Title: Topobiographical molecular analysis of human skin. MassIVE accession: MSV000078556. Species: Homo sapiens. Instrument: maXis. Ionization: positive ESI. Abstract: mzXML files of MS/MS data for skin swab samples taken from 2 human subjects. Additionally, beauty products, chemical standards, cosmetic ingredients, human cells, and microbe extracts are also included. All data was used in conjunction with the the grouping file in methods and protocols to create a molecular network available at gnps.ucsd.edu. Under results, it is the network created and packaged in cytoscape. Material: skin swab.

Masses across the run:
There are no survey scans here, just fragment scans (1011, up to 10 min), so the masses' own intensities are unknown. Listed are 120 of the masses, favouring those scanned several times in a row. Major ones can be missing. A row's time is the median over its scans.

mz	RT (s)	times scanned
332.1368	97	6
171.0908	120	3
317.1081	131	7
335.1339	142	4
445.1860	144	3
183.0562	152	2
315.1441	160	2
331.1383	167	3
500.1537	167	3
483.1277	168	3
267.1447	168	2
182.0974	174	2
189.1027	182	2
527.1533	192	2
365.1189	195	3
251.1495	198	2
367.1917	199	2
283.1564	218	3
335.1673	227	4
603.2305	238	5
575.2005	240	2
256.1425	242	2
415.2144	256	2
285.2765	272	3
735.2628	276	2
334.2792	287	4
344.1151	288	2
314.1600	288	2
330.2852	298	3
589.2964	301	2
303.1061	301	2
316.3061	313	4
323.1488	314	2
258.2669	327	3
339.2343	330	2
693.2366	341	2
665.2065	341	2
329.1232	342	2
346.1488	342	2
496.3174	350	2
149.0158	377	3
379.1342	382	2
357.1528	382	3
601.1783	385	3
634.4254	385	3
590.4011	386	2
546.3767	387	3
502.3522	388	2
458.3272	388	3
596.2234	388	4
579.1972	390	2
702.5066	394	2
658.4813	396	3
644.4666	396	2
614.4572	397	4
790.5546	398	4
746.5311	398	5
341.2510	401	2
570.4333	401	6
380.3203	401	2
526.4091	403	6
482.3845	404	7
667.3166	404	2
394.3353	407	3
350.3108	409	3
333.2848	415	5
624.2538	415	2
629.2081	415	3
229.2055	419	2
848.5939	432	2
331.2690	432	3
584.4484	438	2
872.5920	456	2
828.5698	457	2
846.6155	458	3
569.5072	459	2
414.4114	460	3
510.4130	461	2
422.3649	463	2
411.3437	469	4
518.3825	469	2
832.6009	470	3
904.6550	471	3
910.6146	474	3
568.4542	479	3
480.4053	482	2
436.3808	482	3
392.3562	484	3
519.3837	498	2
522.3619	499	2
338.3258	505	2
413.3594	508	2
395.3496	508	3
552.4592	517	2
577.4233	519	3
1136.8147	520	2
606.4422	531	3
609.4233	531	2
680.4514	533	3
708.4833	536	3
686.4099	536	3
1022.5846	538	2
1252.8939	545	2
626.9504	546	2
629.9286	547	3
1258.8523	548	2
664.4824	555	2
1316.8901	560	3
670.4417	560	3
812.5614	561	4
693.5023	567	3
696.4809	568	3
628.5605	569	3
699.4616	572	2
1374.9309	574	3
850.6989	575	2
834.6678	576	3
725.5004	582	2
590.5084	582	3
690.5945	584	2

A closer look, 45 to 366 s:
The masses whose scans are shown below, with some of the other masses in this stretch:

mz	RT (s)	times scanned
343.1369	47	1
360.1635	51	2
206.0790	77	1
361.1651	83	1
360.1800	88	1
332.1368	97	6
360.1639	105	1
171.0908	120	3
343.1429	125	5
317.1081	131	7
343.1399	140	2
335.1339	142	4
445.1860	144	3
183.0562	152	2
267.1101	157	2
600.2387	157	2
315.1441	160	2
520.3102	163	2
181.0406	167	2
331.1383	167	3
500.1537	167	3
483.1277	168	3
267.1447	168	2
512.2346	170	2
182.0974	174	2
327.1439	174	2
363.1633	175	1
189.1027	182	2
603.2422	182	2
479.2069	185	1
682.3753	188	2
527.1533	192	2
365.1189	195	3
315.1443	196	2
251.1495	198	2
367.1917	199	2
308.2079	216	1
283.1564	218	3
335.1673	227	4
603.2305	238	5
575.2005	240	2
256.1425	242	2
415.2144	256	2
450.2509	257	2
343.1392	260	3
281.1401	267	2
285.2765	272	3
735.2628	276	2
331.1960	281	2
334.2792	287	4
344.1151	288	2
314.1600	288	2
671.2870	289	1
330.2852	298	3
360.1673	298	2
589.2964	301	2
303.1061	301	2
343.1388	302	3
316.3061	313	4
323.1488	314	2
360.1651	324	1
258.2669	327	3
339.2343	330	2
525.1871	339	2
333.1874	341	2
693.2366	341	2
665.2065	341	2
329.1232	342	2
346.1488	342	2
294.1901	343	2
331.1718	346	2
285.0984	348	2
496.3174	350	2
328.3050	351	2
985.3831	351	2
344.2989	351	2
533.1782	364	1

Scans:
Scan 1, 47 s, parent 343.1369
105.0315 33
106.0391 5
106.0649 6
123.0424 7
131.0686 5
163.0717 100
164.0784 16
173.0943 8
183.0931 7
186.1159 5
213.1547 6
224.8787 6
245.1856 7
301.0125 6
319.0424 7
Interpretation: Best ion formula, uncertain: C16H23O8+. This ion alone may not settle the call. Some main peaks are unassigned, so the spectrum may be mixed.

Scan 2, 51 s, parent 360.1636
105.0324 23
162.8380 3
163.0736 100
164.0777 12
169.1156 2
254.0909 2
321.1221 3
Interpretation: C16H26NO8+; most likely C16H22O8 as [M+NH4]+. No structure assigned. A better scan would help confirm this. Estimated probability 0.70.
Annotated peaks:
- 163.0736 C10H11O2+
- 105.0324 C7H5O+

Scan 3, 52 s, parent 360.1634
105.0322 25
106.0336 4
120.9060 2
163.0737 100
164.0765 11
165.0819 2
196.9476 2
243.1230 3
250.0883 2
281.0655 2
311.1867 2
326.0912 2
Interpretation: C16H26NO8+; most likely C16H22O8 as [M+NH4]+. No structure assigned. A better scan would help confirm this. Estimated probability 0.71.
Annotated peaks:
- 163.0737 C10H11O2+
- 105.0322 C7H5O+

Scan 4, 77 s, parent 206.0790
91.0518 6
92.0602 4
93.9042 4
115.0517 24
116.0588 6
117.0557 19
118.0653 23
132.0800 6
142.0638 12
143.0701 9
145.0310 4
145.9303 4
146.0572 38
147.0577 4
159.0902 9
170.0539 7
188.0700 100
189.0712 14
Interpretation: Best ion formula, uncertain: C11H12NO3+. Estimated probability 0.87.
Annotated peaks:
- 188.0700 C11H10NO2+
- 142.0638 C10H8N+
- 132.0800 C9H10N+
- 118.0653 C8H8N+
- 117.0557 C5H9O3+
- 115.0517 C9H7+
Ranked candidates for C11H11NO3 [M+H]+:
- Indolelactic acid, O=C(O)C(O)Cc1c[nH]c2ccccc12 25%
- 3-Indolehydracrylic acid, O=C(O)CC(O)c1c[nH]c2ccccc12 3%
- something else 72%

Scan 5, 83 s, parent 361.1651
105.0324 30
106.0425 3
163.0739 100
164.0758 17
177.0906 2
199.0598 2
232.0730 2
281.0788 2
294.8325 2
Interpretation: Best ion formula, uncertain: C20H25O6+. This ion alone may not settle the call. Estimated probability 0.60.
Annotated peaks:
- 163.0739 C10H11O2+
- 105.0324 C7H5O+

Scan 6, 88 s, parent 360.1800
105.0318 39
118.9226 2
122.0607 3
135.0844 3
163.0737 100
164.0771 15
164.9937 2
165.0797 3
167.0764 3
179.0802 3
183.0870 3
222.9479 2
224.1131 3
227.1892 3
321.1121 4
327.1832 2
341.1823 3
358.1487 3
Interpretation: [M+NH4]+ of C20H22O5; probably Di(propylene glycol) dibenzoate, CC(COCC(C)OC(=O)c1ccccc1)OC(=O)c1ccccc1 or a near isomer. Estimated probability 0.81. Class: Benzene and substituted derivatives.
Annotated peaks:
- 163.0737 C10H11O2+
- 105.0318 C7H5O+
Ranked candidates for C20H22O5 [M+NH4]+:
- Di(propylene glycol) dibenzoate, CC(COCC(C)OC(=O)c1ccccc1)OC(=O)c1ccccc1 31%
- 2-(2-benzoyloxypropoxy)propyl benzoate, CC(COC(=O)c1ccccc1)OCC(C)OC(=O)c1ccccc1 14%
- 2-(1-benzoyloxypropan-2-yloxy)propyl benzoate, CC(COC(=O)c1ccccc1)OC(C)COC(=O)c1ccccc1 6%
- 3-(3-benzoyloxypropoxy)propyl benzoate, O=C(OCCCOCCCOC(=O)c1ccccc1)c1ccccc1 4%
- something else 45%

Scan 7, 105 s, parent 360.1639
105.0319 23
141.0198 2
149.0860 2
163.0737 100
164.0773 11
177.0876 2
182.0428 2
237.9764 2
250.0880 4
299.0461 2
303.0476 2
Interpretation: C16H26NO8+; most likely C16H22O8 as [M+NH4]+. No structure assigned. A better scan would help confirm this. Estimated probability 0.76.
Annotated peaks:
- 163.0737 C10H11O2+
- 105.0319 C7H5O+

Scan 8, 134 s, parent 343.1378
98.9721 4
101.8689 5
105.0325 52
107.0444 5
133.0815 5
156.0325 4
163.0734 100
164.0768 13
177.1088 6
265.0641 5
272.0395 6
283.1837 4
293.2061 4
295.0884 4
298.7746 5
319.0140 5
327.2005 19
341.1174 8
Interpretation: Best ion formula, uncertain: C16H23O8+. This ion alone may not settle the call. Estimated probability 0.59.
Annotated peaks:
- 163.0734 C10H11O2+
- 105.0325 C7H5O+

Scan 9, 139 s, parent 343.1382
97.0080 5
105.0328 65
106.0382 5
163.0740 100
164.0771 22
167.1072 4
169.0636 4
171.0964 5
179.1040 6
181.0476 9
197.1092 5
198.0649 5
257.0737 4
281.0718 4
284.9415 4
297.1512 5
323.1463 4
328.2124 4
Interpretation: Best ion formula, uncertain: C16H23O8+. This ion alone may not settle the call. Estimated probability 0.66.
Annotated peaks:
- 181.0476 C9H9O4+
- 179.1040 C11H15O2+
- 167.1072 C10H15O2+
- 163.0740 C10H11O2+
- 105.0328 C7H5O+

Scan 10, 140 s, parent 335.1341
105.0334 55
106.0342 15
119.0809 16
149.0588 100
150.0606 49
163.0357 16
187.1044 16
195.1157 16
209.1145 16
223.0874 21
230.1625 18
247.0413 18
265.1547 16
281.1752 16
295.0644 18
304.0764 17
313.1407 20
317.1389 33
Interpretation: Best ion formula, uncertain: C14H23O9+. This ion alone may not settle the call.

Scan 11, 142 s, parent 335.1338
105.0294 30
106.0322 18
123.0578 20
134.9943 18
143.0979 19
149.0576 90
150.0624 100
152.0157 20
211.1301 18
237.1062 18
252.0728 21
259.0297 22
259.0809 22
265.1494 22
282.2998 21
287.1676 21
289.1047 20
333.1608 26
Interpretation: Best ion formula, uncertain: C14H23O9+. This ion alone may not settle the call.

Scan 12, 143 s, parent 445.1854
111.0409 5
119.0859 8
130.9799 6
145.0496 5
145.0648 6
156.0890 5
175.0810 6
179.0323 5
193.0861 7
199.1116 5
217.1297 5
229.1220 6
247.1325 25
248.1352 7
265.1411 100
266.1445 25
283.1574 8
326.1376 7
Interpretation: Best ion formula, uncertain: C22H30NaO8+. A better scan would help confirm this. Estimated probability 0.59.
Annotated peaks:
- 247.1325 C15H19O3+
- 229.1220 C15H17O2+
- 199.1116 C14H15O+
- 193.0861 C11H13O3+
- 145.0648 C10H9O+
- 145.0496 C6H9O4+
- 119.0859 C9H11+
- 111.0409 C4H8NaO2+

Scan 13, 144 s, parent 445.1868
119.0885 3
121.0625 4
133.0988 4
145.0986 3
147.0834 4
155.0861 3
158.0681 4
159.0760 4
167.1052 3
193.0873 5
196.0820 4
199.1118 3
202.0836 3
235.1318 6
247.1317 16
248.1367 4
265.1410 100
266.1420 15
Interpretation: Best ion formula, uncertain: C22H30NaO8+. A better scan would help confirm this. Estimated probability 0.57.

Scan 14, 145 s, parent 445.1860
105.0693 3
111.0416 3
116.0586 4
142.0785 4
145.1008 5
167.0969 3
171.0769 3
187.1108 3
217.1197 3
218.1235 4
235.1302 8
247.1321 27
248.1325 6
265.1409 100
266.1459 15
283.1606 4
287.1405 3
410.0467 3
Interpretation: Best ion formula, uncertain: C22H30NaO8+. A better scan would help confirm this. Estimated probability 0.65.
Annotated peaks:
- 247.1321 C15H19O3+
- 145.1008 C11H13+

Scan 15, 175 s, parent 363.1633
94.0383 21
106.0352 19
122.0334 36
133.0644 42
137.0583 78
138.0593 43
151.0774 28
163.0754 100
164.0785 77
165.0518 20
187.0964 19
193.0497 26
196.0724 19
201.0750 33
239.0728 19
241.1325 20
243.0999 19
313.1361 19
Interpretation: Best ion formula, uncertain: C20H24FO5+. A better scan would help confirm this. Some main peaks are unassigned, so the spectrum may be mixed.

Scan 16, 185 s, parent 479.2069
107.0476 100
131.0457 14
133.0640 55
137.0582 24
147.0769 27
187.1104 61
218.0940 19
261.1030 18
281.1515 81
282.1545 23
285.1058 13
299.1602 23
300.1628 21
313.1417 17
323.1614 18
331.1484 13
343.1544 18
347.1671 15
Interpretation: Best ion formula, uncertain: C28H31O7+. Estimated probability 0.58.
Annotated peaks:
- 343.1544 C20H23O5+
- 323.1614 C21H23O3+
- 313.1417 C19H21O4+
- 299.1602 C19H23O3+
- 281.1515 C19H21O2+
- 187.1104 C13H15O+
- 137.0582 C8H9O2+
- 133.0640 C9H9O+
- 107.0476 C7H7O+

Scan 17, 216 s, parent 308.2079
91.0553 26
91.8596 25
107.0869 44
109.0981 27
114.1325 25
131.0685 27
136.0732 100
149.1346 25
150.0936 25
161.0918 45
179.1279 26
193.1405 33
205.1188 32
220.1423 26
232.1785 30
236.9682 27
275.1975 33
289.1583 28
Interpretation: Best ion formula, uncertain: C14H30NO6+. A better scan would help confirm this.

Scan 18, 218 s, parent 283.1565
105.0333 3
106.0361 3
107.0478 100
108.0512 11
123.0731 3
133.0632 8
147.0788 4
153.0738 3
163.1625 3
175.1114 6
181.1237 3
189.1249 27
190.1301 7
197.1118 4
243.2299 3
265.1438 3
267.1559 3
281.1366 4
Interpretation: Best ion formula, uncertain: C15H23O5+. Estimated probability 0.61.
Annotated peaks:
- 189.1249 C13H17O+
- 175.1114 C12H15O+
- 147.0788 C10H11O+
- 133.0632 C9H9O+
- 107.0478 C7H7O+

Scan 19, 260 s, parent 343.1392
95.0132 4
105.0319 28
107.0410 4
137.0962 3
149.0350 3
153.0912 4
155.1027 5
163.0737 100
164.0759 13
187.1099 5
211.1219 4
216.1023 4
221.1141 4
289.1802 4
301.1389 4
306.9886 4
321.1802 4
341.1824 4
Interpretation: Best ion formula, uncertain: C16H23O8+. This ion alone may not settle the call. Estimated probability 0.60.
Annotated peaks:
- 187.1099 C13H15O+
- 163.0737 C10H11O2+
- 105.0319 C7H5O+
- 95.0132 C5H3O2+

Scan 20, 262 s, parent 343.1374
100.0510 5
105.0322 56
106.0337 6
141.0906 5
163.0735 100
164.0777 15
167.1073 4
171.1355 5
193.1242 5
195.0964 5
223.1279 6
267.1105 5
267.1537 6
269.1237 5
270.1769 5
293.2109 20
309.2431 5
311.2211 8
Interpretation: Best ion formula, uncertain: C16H23O8+. This ion alone may not settle the call. Estimated probability 0.72.
Annotated peaks:
- 171.1355 C10H19O2+
- 167.1073 C10H15O2+
- 163.0735 C10H11O2+
- 141.0906 C8H13O2+
- 105.0322 C7H5O+

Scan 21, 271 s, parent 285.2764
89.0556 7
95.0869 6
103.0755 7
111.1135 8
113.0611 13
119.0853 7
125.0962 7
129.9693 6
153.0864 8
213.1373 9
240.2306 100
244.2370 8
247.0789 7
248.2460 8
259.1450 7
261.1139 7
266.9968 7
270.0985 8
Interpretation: Best ion formula, uncertain: C18H37O2+. A better scan would help confirm this.

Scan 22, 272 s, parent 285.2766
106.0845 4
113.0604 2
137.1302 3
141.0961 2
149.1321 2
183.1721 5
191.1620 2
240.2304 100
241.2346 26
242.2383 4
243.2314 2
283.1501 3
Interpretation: Best ion formula, uncertain: C18H37O2+. A better scan would help confirm this.

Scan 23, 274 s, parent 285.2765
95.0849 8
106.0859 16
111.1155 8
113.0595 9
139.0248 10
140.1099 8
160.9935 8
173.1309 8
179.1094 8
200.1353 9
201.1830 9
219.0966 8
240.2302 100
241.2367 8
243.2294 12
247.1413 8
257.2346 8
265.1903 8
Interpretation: Best ion formula, uncertain: C18H37O2+. A better scan would help confirm this.

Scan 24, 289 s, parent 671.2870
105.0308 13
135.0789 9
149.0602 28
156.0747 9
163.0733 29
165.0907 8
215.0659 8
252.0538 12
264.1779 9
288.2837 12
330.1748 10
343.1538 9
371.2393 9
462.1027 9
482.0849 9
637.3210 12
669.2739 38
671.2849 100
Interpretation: C30H48NaO15+; most likely C30H48O15 as [M+Na]+. No structure assigned. Estimated probability 0.84. Class: Carboxylic acids and derivatives. This ion alone may not settle the call.
Annotated peaks:
- 671.2849 precursor
- 343.1538 C20H23O5+
- 215.0659 C11H12NaO3+
- 165.0907 C10H13O2+
- 149.0602 C9H9O2+
- 105.0308 C5H6NaO+

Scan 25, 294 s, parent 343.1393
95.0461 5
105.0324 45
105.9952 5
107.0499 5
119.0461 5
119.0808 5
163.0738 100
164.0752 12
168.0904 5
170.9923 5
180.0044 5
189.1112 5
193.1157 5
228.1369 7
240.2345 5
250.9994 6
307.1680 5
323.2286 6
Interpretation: Best ion formula, uncertain: C16H23O8+. This ion alone may not settle the call. Estimated probability 0.53.
Annotated peaks:
- 189.1112 C9H17O4+
- 163.0738 C10H11O2+
- 107.0499 C7H7O+
- 105.0324 C7H5O+

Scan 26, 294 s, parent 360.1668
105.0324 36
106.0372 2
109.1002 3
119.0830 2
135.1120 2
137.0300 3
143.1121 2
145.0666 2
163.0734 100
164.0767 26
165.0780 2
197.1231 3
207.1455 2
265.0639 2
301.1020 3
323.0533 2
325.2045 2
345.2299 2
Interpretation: Best ion formula, uncertain: C16H26NO8+. A better scan would help confirm this. Estimated probability 0.70.
Annotated peaks:
- 163.0734 C10H11O2+
- 105.0324 C7H5O+

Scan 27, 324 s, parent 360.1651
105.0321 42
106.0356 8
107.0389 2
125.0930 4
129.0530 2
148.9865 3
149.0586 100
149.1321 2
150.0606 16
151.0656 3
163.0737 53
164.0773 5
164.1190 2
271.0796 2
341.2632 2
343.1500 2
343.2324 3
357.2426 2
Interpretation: C16H26NO8+; most likely C16H22O8 as [M+NH4]+. No structure assigned. A better scan would help confirm this. Estimated probability 0.78.
Annotated peaks:
- 163.0737 C10H11O2+
- 149.0586 C9H9O2+
- 105.0321 C7H5O+

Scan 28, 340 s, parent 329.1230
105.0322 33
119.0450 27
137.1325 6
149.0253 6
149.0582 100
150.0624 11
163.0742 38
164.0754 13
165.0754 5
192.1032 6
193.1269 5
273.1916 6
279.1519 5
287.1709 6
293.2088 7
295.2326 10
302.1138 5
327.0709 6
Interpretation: Best ion formula, uncertain: C16H17N4O4+. A better scan would help confirm this. Estimated probability 0.69.
Annotated peaks:
- 302.1138 C15H16N3O4+
- 165.0754 C7H9N4O+
- 163.0742 C10H11O2+
- 149.0582 C9H9O2+
- 119.0450 C3H7N2O3+
- 105.0322 C7H5O+

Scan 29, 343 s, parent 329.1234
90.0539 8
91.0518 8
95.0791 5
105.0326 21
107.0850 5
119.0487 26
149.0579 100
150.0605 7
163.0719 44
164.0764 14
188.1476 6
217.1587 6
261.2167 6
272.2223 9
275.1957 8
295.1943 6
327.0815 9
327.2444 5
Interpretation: C16H17N4O4+; most likely C16H16N4O4 as [M+H]+. No structure assigned. Estimated probability 0.81.
Annotated peaks:
- 163.0719 C5H11N2O4+
- 149.0579 C9H9O2+
- 119.0487 C8H7O+
- 107.0850 C8H11+
- 105.0326 C7H5O+
- 91.0518 C7H7+
- 90.0539 C3H8NO2+

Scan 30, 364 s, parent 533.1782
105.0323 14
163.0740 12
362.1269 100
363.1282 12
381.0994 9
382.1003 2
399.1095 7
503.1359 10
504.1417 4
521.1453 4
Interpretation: Best ion formula, uncertain: C30H29O9+. This ion alone may not settle the call. Estimated probability 0.74.
Annotated peaks:
- 503.1359 C28H23O9+
- 399.1095 C21H19O8+
- 163.0740 C10H11O2+
- 105.0323 C7H5O+

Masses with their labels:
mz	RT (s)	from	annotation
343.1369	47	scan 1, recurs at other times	tentatively C16H23O8+ (the spectrum may be mixed) (perhaps background, or a peak's tail)
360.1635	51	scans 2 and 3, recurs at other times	probably C16H22O8 [M+NH4]+ (perhaps background, or a peak's tail)
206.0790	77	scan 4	tentatively C11H12NO3+
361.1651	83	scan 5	tentatively C20H25O6+
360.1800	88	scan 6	likely Di(propylene glycol) dibenzoate or an isomer, C20H22O5 [M+NH4]+, usually a lab contaminant
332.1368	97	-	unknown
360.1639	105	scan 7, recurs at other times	probably C16H22O8 [M+NH4]+ (perhaps background, or a peak's tail)
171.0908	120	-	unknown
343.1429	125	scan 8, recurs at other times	tentatively C16H23O8+ (perhaps background, or a peak's tail)
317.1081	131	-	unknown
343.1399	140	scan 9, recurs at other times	tentatively C16H23O8+ (perhaps background, or a peak's tail)
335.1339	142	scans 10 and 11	tentatively C14H23O9+
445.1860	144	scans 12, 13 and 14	tentatively C22H30NaO8+
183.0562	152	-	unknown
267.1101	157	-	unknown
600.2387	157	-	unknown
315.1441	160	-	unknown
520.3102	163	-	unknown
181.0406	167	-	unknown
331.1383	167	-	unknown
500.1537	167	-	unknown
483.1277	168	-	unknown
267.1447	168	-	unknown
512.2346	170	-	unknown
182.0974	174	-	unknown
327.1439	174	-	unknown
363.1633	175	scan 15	tentatively C20H24FO5+ (the spectrum may be mixed)
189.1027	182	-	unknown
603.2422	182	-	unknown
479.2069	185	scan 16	tentatively C28H31O7+
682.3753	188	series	likely an ethoxylated polymer, one of a series 44.026 Da apart in neutral mass
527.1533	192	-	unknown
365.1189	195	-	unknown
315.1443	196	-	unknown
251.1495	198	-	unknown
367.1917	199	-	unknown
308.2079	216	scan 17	tentatively C14H30NO6+
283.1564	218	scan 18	tentatively C15H23O5+
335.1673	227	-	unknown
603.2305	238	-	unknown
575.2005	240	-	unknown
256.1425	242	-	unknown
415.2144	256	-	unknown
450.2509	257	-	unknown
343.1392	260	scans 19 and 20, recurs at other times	tentatively C16H23O8+ (perhaps background, or a peak's tail)
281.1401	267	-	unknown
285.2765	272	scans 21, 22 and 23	tentatively C18H37O2+
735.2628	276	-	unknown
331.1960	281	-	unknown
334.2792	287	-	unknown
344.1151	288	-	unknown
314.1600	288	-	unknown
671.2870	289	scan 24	probably C30H48O15 [M+Na]+
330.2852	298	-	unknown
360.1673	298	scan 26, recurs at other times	tentatively C16H26NO8+ (perhaps background, or a peak's tail)
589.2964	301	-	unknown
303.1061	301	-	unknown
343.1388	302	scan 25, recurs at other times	tentatively C16H23O8+ (perhaps background, or a peak's tail)
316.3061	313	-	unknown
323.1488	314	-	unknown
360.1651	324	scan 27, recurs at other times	probably C16H22O8 [M+NH4]+ (perhaps background, or a peak's tail)
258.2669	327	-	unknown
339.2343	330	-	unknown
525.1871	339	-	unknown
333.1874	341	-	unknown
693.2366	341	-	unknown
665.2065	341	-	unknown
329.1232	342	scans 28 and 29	probably C16H16N4O4 [M+H]+
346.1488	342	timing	probably [M+NH4]+ of the molecule that gives 329.1232 (C16H16N4O4)
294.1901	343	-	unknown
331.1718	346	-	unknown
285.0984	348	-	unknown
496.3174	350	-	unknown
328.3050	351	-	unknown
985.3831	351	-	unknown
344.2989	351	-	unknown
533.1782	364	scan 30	tentatively C30H29O9+

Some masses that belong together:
- At 342 s, 2 masses probably come from one molecule, C16H16N4O4: 329.1232 [M+H]+ and 346.1488 [M+NH4]+.